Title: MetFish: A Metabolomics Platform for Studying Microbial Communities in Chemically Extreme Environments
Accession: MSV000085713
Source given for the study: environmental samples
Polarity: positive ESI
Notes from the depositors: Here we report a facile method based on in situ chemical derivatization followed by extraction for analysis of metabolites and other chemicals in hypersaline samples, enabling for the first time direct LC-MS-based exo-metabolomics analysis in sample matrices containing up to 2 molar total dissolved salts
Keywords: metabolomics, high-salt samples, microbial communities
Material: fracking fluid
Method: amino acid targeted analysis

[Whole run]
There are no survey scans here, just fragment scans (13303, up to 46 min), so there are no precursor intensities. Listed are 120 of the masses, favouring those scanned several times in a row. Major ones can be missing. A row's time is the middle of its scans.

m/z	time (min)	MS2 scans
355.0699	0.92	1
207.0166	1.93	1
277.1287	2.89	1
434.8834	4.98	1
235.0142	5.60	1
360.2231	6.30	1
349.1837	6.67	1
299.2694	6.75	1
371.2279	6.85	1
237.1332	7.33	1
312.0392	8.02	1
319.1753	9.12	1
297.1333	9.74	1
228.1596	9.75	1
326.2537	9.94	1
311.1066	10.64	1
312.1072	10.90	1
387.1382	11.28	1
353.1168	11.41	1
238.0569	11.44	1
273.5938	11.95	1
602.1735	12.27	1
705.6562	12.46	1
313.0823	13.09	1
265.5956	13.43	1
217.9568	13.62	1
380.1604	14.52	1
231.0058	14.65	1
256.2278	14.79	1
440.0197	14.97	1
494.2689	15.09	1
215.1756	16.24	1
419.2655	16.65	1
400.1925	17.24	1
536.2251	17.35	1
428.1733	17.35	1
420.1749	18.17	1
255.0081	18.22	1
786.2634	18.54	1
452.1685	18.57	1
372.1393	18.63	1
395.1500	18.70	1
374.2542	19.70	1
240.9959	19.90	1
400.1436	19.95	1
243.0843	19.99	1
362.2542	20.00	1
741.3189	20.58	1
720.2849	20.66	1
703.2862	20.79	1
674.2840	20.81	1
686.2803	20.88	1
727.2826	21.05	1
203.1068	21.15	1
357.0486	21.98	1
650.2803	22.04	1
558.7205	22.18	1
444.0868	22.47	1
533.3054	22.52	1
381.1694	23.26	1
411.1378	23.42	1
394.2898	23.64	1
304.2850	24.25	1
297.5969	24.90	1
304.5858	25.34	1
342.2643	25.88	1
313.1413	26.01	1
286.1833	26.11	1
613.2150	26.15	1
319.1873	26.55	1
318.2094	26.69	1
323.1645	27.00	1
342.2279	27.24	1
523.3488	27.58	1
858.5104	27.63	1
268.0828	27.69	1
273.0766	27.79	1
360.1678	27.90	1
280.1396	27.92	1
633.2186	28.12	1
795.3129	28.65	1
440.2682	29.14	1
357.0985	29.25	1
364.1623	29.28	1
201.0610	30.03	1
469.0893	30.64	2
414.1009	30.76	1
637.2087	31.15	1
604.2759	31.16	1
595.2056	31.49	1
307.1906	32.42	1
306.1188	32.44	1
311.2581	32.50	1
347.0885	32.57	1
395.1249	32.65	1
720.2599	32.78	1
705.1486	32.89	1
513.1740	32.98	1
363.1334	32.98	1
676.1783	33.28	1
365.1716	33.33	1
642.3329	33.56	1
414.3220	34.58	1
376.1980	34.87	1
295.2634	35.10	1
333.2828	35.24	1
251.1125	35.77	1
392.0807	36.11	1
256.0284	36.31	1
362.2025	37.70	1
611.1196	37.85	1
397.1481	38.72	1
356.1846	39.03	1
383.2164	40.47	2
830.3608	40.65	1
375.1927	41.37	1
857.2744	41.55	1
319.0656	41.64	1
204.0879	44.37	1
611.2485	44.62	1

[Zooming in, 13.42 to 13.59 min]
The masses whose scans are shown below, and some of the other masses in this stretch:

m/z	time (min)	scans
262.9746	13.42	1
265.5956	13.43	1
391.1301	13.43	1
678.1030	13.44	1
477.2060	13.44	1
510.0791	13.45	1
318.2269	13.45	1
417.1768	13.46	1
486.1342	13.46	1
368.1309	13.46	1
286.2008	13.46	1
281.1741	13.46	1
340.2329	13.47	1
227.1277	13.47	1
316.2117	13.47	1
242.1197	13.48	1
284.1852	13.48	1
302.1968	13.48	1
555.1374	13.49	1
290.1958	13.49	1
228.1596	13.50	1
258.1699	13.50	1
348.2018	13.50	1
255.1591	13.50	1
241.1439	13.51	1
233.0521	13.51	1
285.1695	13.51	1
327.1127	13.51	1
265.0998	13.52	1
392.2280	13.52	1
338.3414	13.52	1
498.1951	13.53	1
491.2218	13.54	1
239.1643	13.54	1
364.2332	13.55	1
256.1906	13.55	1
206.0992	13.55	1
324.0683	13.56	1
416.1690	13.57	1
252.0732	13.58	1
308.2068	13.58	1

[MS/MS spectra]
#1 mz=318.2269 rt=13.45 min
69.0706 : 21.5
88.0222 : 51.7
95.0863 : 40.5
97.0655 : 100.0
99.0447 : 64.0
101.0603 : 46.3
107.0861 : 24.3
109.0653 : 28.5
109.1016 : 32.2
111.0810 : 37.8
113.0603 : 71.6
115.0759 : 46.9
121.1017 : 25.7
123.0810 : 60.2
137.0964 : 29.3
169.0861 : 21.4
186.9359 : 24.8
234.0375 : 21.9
Best ion formula, uncertain: C16H32NO5+.
Assigned peaks:
169.0861 C9H13O3+
137.0964 C9H13O+
123.0810 C8H11O+
121.1017 C9H13+
115.0759 C6H11O2+
113.0603 C6H9O2+
111.0810 C7H11O+
109.1016 C8H13+
109.0653 C7H9O+
107.0861 C8H11+
101.0603 C5H9O2+
99.0447 C5H7O2+
97.0655 C6H9O+
95.0863 C7H11+
69.0706 C5H9+

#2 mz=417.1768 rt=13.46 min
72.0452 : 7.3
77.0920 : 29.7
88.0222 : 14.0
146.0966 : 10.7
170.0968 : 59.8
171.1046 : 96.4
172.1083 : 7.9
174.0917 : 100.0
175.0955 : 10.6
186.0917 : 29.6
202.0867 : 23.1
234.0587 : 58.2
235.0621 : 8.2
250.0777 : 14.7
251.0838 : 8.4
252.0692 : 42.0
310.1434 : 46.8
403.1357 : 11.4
By mass alone: 146.0966 C10H12N+, 72.0452 C3H6NO+.

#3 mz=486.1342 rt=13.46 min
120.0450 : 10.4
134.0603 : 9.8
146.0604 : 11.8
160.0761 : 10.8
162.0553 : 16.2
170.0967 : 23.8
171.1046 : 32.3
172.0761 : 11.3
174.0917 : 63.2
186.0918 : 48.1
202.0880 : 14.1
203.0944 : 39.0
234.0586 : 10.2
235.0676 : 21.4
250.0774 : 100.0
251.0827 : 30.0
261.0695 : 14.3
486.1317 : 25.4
Ranked ion formulas (unconfirmed): C23H24N3O7S+ 0.14.

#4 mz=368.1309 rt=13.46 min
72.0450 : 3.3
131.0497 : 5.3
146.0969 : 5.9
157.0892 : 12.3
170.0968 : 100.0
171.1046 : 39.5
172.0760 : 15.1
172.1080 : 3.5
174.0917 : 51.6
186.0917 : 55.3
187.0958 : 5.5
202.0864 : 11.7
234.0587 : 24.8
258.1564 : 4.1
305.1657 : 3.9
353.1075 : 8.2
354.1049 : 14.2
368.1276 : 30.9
By mass alone: 146.0969 C10H12N+.

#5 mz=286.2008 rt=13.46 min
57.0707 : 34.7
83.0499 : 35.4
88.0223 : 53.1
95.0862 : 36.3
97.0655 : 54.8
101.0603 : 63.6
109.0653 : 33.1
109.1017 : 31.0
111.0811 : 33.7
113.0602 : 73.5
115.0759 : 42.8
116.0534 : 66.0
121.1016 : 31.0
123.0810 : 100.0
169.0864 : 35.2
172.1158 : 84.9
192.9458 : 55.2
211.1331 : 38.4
By mass alone: 123.0810 C8H11O+, 121.1016 C9H13+, 115.0759 C6H11O2+, 113.0602 C6H9O2+, 111.0811 C7H11O+, 109.1017 C8H13+, 109.0653 C7H9O+, 101.0603 C5H9O2+, 97.0655 C6H9O+, 95.0862 C7H11+, 83.0499 C5H7O+, 57.0707 C4H9+.

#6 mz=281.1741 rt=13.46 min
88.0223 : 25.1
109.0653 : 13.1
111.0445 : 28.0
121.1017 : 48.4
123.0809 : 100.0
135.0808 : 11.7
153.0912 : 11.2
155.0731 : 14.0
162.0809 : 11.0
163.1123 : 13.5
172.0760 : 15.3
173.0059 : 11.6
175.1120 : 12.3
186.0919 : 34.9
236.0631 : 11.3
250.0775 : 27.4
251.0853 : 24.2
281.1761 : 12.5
Best ion formula, uncertain: C14H26NaO4+. The call may need more than this one scan.
Assigned peaks:
281.1761 C14H26NaO4+ (precursor)
175.1120 C12H15O+
163.1123 C11H15O+
153.0912 C9H13O2+
135.0808 C9H11O+
123.0809 C8H11O+
121.1017 C9H13+
111.0445 C6H7O2+
109.0653 C7H9O+

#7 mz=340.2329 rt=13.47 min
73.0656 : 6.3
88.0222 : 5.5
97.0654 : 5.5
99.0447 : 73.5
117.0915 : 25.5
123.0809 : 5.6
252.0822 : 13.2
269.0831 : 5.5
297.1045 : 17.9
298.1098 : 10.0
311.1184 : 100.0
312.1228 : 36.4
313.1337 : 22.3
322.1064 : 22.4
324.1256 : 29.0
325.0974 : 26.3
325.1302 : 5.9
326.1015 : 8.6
By mass alone: 123.0809 C8H11O+, 117.0915 C6H13O2+, 99.0447 C5H7O2+, 97.0654 C6H9O+, 73.0656 C4H9O+.

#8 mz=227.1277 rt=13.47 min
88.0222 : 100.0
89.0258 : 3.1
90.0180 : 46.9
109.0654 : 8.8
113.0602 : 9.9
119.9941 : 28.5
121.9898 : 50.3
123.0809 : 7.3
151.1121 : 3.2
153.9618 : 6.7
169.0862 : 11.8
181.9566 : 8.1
Ion formula C12H19O4+; adduct and structure open. This scan alone may not settle the call. Some main peaks are unassigned, so the spectrum may be mixed.

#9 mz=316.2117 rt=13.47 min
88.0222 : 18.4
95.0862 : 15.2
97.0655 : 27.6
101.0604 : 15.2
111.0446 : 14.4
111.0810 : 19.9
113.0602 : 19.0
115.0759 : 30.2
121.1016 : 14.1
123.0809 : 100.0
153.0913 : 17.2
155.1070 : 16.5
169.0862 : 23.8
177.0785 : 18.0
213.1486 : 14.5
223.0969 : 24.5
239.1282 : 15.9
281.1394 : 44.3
Ion C16H30NO5+, likely [M+NH4]+ of C16H26O5; structure open.
Assigned peaks:
239.1282 C13H19O4+
169.0862 C9H13O3+
155.1070 C9H15O2+
153.0913 C9H13O2+
123.0809 C8H11O+
121.1016 C9H13+
115.0759 C6H11O2+
113.0602 C6H9O2+
111.0810 C7H11O+
111.0446 C6H7O2+
101.0604 C5H9O2+
97.0655 C6H9O+
95.0862 C7H11+

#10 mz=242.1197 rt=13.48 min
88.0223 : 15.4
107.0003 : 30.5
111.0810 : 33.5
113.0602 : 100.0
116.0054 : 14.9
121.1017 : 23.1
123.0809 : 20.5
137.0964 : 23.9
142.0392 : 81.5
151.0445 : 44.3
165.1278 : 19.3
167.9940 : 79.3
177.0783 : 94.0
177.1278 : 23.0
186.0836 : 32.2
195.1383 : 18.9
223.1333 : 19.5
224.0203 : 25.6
By mass alone: 123.0809 C8H11O+, 121.1017 C9H13+, 113.0602 C6H9O2+, 111.0810 C7H11O+.

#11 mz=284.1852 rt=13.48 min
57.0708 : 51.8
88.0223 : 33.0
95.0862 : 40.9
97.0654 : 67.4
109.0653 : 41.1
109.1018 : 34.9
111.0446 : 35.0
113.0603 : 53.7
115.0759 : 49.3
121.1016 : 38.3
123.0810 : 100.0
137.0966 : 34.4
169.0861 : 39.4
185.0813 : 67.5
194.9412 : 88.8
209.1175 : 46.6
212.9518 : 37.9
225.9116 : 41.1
Ion formula C15H26NO4+; adduct and structure open.
Assigned peaks:
209.1175 C12H17O3+ (loss of C3H9NO)
185.0813 C9H13O4+ (loss of C6H13N)
169.0861 C9H13O3+
137.0966 C9H13O+
123.0810 C8H11O+
121.1016 C9H13+
115.0759 C6H11O2+
113.0603 C6H9O2+
111.0446 C6H7O2+
109.1018 C8H13+
109.0653 C7H9O+
97.0654 C6H9O+
95.0862 C7H11+
57.0708 C4H9+

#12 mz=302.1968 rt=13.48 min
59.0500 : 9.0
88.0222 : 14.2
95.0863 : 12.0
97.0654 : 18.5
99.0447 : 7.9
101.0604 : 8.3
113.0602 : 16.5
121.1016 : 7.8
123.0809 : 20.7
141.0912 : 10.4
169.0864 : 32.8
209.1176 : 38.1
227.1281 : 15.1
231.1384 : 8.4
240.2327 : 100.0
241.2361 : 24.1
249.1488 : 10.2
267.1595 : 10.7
Ion C15H28NO5+, likely [M+NH4]+ of C15H24O5; structure open.
Assigned peaks:
267.1595 C15H23O4+ (loss of H2O + NH3)
249.1488 C15H21O3+ (loss of 2 H2O + NH3)
231.1384 C15H19O2+
227.1281 C12H19O4+ (loss of C3H9NO)
209.1176 C12H17O3+
169.0864 C9H13O3+
141.0912 C8H13O2+
123.0809 C8H11O+
121.1016 C9H13+
113.0602 C6H9O2+
101.0604 C5H9O2+
99.0447 C5H7O2+
97.0654 C6H9O+
95.0863 C7H11+
59.0500 C3H7O+

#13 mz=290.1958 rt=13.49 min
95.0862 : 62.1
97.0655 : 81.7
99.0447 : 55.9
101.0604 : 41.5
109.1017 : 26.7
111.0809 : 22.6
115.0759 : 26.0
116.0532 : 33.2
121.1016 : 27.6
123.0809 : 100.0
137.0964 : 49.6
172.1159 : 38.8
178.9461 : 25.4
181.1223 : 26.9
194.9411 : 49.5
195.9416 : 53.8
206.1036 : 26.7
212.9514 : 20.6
By mass alone: 121.1016 C9H13+, 115.0759 C6H11O2+, 111.0809 C7H11O+, 109.1017 C8H13+, 101.0604 C5H9O2+, 99.0447 C5H7O2+, 97.0655 C6H9O+, 95.0862 C7H11+. Ranked ion formulas (unconfirmed): C14H28NO5+ 0.14.

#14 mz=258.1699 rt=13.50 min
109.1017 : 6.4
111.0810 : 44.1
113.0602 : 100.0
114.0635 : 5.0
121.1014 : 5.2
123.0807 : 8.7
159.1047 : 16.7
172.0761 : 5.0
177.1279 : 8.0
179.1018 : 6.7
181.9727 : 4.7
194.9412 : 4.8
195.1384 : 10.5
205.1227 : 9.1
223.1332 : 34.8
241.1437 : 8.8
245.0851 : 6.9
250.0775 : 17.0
Ion C13H24NO4+, likely [M+NH4]+ of C13H20O4; structure open.
Assigned peaks:
241.1437 C13H21O4+ (loss of NH3)
223.1332 C13H19O3+ (loss of H2O + NH3)
205.1227 C13H17O2+ (loss of 2 H2O + NH3)
195.1384 C12H19O2+ (loss of CH5NO2)
177.1279 C12H17O+
159.1047 C11H13N+•
123.0807 C8H11O+
121.1014 C9H13+
113.0602 C6H9O2+
111.0810 C7H11O+
109.1017 C8H13+

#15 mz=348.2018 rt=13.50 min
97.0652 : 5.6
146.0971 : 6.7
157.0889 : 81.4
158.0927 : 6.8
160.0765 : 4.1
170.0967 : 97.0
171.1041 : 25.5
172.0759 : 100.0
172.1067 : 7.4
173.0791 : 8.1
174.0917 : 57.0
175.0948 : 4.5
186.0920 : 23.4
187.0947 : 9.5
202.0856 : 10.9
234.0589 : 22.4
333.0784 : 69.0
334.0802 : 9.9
By mass alone: 146.0971 C10H12N+, 97.0652 C6H9O+. Ranked ion formulas (unconfirmed): C16H30NO7+ 0.47.

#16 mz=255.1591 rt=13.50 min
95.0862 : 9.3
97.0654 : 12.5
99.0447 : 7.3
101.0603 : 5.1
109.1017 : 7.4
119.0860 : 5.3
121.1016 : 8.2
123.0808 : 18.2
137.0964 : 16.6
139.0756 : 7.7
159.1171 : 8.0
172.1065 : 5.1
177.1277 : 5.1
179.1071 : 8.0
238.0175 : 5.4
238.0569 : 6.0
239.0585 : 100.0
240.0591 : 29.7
Ion C14H23O4+, likely [M+H]+ of C14H22O4; structure open.

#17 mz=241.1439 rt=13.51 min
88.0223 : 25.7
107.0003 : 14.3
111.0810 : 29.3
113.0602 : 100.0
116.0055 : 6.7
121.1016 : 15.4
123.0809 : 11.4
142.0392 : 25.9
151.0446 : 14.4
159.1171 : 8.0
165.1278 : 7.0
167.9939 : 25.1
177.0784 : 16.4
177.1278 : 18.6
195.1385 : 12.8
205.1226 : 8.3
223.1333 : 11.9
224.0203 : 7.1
Ion C13H21O4+, likely [M+H]+ of C13H20O4; structure open.
Assigned peaks:
223.1333 C13H19O3+ (loss of H2O)
205.1226 C13H17O2+ (loss of 2 H2O)
195.1385 C12H19O2+ (loss of CH2O2)
177.1278 C12H17O+ (loss of CH2O2 + H2O)
165.1278 C11H17O+ (loss of C2H4O3)
159.1171 C12H15+
123.0809 C8H11O+
121.1016 C9H13+
113.0602 C6H9O2+
111.0810 C7H11O+

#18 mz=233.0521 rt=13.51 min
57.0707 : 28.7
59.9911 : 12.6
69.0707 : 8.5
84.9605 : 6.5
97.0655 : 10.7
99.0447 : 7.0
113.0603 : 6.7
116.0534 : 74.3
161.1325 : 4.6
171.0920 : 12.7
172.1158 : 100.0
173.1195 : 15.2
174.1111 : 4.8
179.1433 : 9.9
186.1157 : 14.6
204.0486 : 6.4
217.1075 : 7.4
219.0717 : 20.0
By mass alone: 113.0603 C6H9O2+, 99.0447 C5H7O2+, 97.0655 C6H9O+.

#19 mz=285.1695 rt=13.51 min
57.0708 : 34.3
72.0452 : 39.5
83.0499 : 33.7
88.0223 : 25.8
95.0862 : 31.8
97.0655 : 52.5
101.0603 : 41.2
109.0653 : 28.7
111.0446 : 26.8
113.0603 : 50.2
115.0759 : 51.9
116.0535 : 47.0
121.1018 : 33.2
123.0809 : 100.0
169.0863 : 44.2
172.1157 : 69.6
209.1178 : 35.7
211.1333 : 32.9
Best ion formula, uncertain: C15H25O5+.
Assigned peaks:
211.1333 C12H19O3+ (loss of C3H6O2)
209.1178 C12H17O3+ (loss of C3H8O2)
169.0863 C9H13O3+
123.0809 C8H11O+
121.1018 C9H13+
115.0759 C6H11O2+
113.0603 C6H9O2+
111.0446 C6H7O2+
109.0653 C7H9O+
101.0603 C5H9O2+
97.0655 C6H9O+
95.0862 C7H11+
83.0499 C5H7O+
57.0708 C4H9+

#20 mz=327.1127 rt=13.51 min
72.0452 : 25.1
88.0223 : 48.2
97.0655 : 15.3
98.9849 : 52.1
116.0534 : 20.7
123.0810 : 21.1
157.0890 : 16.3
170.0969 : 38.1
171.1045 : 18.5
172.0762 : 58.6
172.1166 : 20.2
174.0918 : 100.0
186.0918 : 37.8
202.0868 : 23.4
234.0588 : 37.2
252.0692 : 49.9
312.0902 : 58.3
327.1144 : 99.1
Ranked ion formulas (unconfirmed): C21H15N2O2+ 0.56; C13H19N4O4S+ 0.31. The first would be C21H14N2O2 as [M+H]+. Under C21H15N2O2+: fragment formulas: 172.0762 C11H10NO+, 72.0452 C3H6NO+.

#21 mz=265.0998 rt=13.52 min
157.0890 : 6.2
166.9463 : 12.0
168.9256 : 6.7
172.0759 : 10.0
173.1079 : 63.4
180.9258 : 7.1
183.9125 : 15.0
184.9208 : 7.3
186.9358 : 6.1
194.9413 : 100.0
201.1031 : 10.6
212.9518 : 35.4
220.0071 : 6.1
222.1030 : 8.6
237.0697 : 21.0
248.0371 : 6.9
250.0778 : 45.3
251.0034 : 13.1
Best ion formula, uncertain: C13H17N2O2S+. The call may need more than this one scan.

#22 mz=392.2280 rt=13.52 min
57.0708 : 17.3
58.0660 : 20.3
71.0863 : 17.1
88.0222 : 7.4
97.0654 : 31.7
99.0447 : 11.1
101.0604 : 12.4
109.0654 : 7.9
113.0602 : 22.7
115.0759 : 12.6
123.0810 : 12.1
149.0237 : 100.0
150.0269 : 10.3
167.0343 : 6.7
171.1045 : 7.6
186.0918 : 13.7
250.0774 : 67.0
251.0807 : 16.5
By mass alone: 123.0810 C8H11O+, 115.0759 C6H11O2+, 113.0602 C6H9O2+, 109.0654 C7H9O+, 101.0604 C5H9O2+, 99.0447 C5H7O2+, 97.0654 C6H9O+, 71.0863 C5H11+, 58.0660 C3H8N+, 57.0708 C4H9+.

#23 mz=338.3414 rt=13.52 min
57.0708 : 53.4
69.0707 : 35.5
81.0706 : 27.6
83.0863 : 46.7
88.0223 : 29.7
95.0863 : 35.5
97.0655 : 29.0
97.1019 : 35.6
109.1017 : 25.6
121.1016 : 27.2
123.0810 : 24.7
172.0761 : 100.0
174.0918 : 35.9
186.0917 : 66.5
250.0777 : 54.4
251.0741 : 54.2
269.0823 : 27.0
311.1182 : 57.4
Best ion formula, uncertain: C22H44NO+. The call may need more than this one scan.

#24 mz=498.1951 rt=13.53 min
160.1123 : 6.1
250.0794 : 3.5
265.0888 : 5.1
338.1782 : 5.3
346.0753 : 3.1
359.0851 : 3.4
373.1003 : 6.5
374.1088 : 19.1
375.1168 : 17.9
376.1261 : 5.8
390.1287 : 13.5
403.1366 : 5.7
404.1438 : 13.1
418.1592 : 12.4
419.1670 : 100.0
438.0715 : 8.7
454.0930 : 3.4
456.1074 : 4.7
By mass alone: 160.1123 C11H14N+. Ranked ion formulas (unconfirmed): C30H29ClN3O2+ 0.41.

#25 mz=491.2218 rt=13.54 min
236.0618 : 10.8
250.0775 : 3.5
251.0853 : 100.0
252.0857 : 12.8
Ranked ion formulas (unconfirmed): C25H35N2O6S+ 0.58.

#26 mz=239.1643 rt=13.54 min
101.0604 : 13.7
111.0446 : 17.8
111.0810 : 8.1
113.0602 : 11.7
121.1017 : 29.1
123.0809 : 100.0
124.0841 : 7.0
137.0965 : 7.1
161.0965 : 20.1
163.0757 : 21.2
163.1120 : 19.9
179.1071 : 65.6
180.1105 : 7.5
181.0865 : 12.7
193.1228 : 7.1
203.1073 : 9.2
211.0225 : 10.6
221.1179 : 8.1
Ion C14H23O3+, likely [M+H]+ of C14H22O3; structure open.
Assigned peaks:
193.1228 C12H17O2+ (loss of C2H6O)
181.0865 C10H13O3+ (loss of C4H10)
179.1071 C11H15O2+ (loss of C3H8O)
163.1120 C11H15O+ (loss of C3H8O2)
161.0965 C11H13O+
137.0965 C9H13O+
123.0809 C8H11O+
121.1017 C9H13+
113.0602 C6H9O2+
111.0810 C7H11O+
111.0446 C6H7O2+
101.0604 C5H9O2+

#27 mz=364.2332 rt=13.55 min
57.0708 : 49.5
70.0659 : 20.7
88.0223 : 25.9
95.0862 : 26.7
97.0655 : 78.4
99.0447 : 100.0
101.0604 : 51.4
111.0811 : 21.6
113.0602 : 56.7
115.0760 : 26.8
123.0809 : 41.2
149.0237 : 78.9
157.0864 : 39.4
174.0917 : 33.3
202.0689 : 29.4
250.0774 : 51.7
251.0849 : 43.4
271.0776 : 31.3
Ion formula C17H34NO7+; adduct and structure open.
Assigned peaks:
157.0864 C8H13O3+
149.0237 C8H5O3+
123.0809 C8H11O+
115.0760 C6H11O2+
113.0602 C6H9O2+
111.0811 C7H11O+
101.0604 C5H9O2+
99.0447 C5H7O2+
97.0655 C6H9O+
95.0862 C7H11+
57.0708 C4H9+

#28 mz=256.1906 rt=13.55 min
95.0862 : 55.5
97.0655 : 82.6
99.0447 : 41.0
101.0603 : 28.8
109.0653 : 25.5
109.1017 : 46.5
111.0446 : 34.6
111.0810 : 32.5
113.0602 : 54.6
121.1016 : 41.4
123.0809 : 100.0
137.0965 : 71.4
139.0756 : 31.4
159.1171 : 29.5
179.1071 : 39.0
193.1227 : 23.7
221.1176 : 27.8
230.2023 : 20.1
Best ion formula, uncertain: C14H26NO3+.
Assigned peaks:
193.1227 C12H17O2+
179.1071 C11H15O2+
159.1171 C12H15+
139.0756 C8H11O2+
137.0965 C9H13O+
123.0809 C8H11O+
121.1016 C9H13+
113.0602 C6H9O2+
111.0810 C7H11O+
111.0446 C6H7O2+
109.1017 C8H13+
109.0653 C7H9O+
101.0603 C5H9O2+
99.0447 C5H7O2+
97.0655 C6H9O+
95.0862 C7H11+

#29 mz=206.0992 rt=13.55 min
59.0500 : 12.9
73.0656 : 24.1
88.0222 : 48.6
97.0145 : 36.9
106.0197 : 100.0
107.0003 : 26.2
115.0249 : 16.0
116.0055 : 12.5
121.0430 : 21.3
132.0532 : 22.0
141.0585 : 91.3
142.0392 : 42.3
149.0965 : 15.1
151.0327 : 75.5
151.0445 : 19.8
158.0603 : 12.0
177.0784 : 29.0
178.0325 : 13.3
No annotation.

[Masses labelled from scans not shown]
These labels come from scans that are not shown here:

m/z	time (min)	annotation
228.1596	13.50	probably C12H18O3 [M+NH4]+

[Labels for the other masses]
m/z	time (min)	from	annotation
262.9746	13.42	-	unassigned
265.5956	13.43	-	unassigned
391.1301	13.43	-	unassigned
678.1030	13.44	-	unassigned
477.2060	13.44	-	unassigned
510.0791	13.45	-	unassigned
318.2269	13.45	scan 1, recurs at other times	tentatively C16H32NO5+ (perhaps background, or a peak's tail)
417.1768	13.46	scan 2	unassigned
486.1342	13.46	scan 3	unassigned
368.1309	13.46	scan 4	unassigned
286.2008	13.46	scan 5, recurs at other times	unassigned (perhaps background, or a peak's tail)
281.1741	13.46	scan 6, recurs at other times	tentatively C14H26NaO4+ (perhaps background, or a peak's tail)
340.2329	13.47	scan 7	unassigned
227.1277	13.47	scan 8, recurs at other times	probably C12H19O4+ (the spectrum may be mixed) (perhaps background, or a peak's tail)
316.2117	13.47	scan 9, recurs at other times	probably C16H26O5 [M+NH4]+ (perhaps background, or a peak's tail)
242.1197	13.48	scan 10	unassigned
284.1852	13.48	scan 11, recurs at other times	C15H26NO4+ (perhaps background, or a peak's tail)
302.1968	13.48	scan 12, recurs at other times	probably C15H24O5 [M+NH4]+ (perhaps background, or a peak's tail)
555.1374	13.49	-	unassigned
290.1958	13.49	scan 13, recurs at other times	unassigned (perhaps background, or a peak's tail)
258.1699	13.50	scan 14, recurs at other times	probably C13H20O4 [M+NH4]+ (perhaps background, or a peak's tail)
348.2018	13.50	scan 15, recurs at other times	unassigned (perhaps background, or a peak's tail)
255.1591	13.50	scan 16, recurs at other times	probably C14H22O4 [M+H]+ (perhaps background, or a peak's tail)
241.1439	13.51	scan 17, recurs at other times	probably C13H20O4 [M+H]+ (perhaps background, or a peak's tail)
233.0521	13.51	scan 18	unassigned
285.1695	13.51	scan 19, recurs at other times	tentatively C15H25O5+ (perhaps background, or a peak's tail)
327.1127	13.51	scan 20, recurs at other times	unassigned (perhaps background, or a peak's tail)
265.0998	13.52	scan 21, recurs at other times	tentatively C13H17N2O2S+ (perhaps background, or a peak's tail)
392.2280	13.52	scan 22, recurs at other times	unassigned (perhaps background, or a peak's tail)
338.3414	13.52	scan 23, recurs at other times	tentatively C22H44NO+ (perhaps background, or a peak's tail)
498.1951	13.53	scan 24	unassigned
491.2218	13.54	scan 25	unassigned
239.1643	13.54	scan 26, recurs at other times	probably C14H22O3 [M+H]+ (perhaps background, or a peak's tail)
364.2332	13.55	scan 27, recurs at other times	C17H34NO7+ (perhaps background, or a peak's tail)
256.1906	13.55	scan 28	tentatively C14H26NO3+
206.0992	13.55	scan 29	unassigned
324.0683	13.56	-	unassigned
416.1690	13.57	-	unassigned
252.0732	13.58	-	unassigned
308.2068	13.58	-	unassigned